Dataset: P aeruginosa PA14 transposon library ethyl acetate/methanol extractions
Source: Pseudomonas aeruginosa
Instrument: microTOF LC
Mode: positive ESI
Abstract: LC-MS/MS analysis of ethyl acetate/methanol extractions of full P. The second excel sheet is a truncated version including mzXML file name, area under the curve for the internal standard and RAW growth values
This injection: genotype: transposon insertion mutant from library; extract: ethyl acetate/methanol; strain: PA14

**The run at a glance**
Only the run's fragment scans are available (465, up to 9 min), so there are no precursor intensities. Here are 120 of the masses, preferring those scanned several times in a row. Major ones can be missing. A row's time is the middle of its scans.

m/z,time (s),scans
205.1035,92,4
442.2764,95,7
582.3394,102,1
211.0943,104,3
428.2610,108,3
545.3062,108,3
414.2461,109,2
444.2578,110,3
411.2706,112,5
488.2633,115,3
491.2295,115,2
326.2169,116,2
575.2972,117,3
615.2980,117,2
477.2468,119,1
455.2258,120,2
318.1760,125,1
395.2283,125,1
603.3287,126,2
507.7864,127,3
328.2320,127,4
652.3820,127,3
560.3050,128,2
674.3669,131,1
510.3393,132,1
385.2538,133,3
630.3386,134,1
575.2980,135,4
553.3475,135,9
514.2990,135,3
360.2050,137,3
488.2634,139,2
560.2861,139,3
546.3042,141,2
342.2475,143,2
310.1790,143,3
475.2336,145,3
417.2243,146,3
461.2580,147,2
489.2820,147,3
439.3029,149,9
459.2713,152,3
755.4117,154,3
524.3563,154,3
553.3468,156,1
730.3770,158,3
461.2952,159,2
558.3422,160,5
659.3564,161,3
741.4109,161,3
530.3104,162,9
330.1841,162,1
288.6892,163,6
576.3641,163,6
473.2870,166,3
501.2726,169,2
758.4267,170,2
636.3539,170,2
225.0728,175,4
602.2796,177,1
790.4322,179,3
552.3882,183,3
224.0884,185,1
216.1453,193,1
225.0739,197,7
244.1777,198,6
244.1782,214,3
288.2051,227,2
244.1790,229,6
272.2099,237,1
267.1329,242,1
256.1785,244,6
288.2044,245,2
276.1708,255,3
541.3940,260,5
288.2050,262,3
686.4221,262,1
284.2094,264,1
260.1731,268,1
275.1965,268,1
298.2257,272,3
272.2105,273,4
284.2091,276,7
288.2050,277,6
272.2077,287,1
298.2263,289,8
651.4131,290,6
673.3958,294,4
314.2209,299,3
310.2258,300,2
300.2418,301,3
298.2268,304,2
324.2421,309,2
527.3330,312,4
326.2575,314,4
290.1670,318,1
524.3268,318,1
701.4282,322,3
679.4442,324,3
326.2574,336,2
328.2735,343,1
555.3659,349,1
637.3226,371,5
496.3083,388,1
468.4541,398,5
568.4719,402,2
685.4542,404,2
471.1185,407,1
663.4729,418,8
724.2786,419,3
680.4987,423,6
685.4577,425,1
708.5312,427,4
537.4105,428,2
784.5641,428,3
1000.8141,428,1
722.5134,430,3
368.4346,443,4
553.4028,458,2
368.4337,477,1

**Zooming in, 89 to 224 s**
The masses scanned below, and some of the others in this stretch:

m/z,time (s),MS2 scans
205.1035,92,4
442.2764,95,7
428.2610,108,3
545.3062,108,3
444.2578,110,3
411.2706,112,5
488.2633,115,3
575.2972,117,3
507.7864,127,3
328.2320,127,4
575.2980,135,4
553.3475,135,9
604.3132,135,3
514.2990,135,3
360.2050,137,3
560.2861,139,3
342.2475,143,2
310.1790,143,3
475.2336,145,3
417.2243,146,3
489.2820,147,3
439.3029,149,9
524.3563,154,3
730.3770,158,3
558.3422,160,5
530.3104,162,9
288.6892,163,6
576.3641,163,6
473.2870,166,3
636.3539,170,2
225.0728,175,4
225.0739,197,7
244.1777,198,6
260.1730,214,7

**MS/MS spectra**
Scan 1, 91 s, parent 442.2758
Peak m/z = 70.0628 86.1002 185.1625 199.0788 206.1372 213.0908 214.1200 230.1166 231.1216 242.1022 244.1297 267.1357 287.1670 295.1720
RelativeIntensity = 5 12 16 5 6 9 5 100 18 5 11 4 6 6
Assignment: Tentative composition C25H36N3O4+. The call may need more than this one scan. (p = 0.66)

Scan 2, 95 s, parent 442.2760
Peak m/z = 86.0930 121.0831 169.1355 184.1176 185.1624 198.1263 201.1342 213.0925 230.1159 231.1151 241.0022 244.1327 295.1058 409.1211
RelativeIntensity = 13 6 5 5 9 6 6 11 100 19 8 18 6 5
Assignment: Tentative composition C25H36N3O4+. The call may need more than this one scan. (p = 0.69)

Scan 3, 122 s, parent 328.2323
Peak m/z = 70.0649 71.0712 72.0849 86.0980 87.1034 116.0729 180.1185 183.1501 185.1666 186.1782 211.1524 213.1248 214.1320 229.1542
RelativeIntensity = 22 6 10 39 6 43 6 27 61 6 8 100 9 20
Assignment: Tentative composition C14H34NO7+. The call may need more than this one scan. Much of the strong signal is not assigned to this ion.

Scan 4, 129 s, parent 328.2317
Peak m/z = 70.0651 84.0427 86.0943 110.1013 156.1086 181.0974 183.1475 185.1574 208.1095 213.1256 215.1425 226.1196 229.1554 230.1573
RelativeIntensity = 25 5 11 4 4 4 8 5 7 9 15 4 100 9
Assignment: Tentative composition C14H34NO7+. The call may need more than this one scan. Much of the strong signal is not assigned to this ion.

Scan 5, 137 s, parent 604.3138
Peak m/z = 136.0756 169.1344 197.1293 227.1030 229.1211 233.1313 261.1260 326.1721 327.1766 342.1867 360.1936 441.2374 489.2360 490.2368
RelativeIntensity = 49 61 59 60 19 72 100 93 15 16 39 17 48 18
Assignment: Tentatively CC(C)C(N)C(=O)N1CCCC1C(=O)NC(Cc1ccc(O)cc1)C(=O)N1CCCC1C(=O)NC(CCC(N)=O)C(=O)O or a related isomer (C29H42N6O8, [M+H]+). (p = 0.63) Class: Polypeptides. What was isolated is the M+1 isotope of that ion.

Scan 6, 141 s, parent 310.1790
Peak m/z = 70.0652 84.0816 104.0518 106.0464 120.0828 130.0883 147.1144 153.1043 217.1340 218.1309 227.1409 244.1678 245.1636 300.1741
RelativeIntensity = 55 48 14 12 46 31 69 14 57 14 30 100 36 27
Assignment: Tentative composition C15H24N3O4+. The call may need more than this one scan. (p = 0.74).
Possible structures for C15H23N3O4 [M+H]+ (probability):
  0.41 Pro-Pro-Pro, O=C(O)C1CCCN1C(=O)C1CCCN1C(=O)C1CCCN1
  0.59 other

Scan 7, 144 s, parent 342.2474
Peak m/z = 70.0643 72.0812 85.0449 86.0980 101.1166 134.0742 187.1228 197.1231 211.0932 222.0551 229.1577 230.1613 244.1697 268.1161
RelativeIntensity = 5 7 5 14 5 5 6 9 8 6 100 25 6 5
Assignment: Tentative composition C22H32NO2+. A better scan would help confirm this. (p = 0.64)

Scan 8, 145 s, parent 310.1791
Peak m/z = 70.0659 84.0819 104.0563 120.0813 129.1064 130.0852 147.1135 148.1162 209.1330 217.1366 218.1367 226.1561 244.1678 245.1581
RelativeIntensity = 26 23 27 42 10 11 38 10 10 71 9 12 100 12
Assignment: Tentative composition C15H24N3O4+. The call may need more than this one scan. (p = 0.78).
Possible structures for C15H23N3O4 [M+H]+ (probability):
  0.47 Pro-Pro-Pro, O=C(O)C1CCCN1C(=O)C1CCCN1C(=O)C1CCCN1
  0.53 other

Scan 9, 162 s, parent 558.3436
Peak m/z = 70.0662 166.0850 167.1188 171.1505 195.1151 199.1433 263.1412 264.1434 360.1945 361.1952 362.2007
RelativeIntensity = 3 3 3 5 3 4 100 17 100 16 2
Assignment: Tentative composition C28H44N7O5+. This ion alone may not settle the call. (p = 0.81)

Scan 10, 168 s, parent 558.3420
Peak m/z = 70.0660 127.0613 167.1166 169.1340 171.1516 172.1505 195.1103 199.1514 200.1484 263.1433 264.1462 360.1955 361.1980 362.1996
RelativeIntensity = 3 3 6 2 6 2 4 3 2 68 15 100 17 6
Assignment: Tentative composition C28H44N7O5+. This ion alone may not settle the call. (p = 0.73)

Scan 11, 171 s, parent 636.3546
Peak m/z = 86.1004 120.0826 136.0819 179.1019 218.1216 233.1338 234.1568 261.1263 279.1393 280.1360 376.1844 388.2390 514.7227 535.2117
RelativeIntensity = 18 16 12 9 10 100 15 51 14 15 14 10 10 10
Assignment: Tentative composition C32H48F2N5O6+. (p = 0.58)

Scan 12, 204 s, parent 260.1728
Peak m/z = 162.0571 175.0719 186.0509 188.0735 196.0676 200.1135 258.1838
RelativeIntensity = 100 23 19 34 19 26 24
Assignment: Probably not a sample metabolite as such: calcium adduct ion, CaC15H26N+. A better scan would help confirm this. (p = 0.58)

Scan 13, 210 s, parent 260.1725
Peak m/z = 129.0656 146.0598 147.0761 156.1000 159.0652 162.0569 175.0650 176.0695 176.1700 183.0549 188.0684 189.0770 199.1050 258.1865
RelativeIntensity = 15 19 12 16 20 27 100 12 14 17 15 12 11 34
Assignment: Probably not a sample metabolite as such: calcium adduct ion, CaC15H26N+. A better scan would help confirm this. (p = 0.57)

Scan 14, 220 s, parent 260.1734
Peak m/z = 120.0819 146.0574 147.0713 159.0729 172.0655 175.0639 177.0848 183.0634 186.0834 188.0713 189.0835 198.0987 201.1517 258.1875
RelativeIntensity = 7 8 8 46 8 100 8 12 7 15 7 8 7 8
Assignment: Probably not a sample metabolite as such: calcium adduct ion, CaC15H26N+. A better scan would help confirm this. (p = 0.80)

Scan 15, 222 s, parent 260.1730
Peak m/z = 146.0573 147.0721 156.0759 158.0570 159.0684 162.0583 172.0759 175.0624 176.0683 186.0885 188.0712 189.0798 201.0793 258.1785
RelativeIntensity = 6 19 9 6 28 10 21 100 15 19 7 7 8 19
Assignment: Probably not a sample metabolite as such: calcium adduct ion, CaC15H26N+. (p = 0.82)

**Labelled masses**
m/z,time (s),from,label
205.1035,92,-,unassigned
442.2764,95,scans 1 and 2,tentatively C25H36N3O4+
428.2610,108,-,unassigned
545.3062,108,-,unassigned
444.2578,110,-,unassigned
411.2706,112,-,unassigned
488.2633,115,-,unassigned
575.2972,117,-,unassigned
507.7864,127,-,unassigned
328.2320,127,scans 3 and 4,tentatively C14H34NO7+ (the spectrum may be mixed)
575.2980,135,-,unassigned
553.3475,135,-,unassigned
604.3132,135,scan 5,perhaps an isotope peak of C29H43N6O8+
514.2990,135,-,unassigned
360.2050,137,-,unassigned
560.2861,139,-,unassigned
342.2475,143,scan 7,tentatively C22H32NO2+
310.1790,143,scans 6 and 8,tentatively C15H24N3O4+
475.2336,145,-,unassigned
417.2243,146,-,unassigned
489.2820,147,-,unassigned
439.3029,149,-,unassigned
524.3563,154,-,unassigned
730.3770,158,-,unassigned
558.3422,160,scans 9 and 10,tentatively C28H44N7O5+
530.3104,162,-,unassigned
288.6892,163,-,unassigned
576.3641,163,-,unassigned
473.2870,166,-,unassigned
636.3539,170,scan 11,tentatively C32H48F2N5O6+
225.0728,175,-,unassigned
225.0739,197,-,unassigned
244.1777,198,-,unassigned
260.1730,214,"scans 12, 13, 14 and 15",probably a calcium adduct ion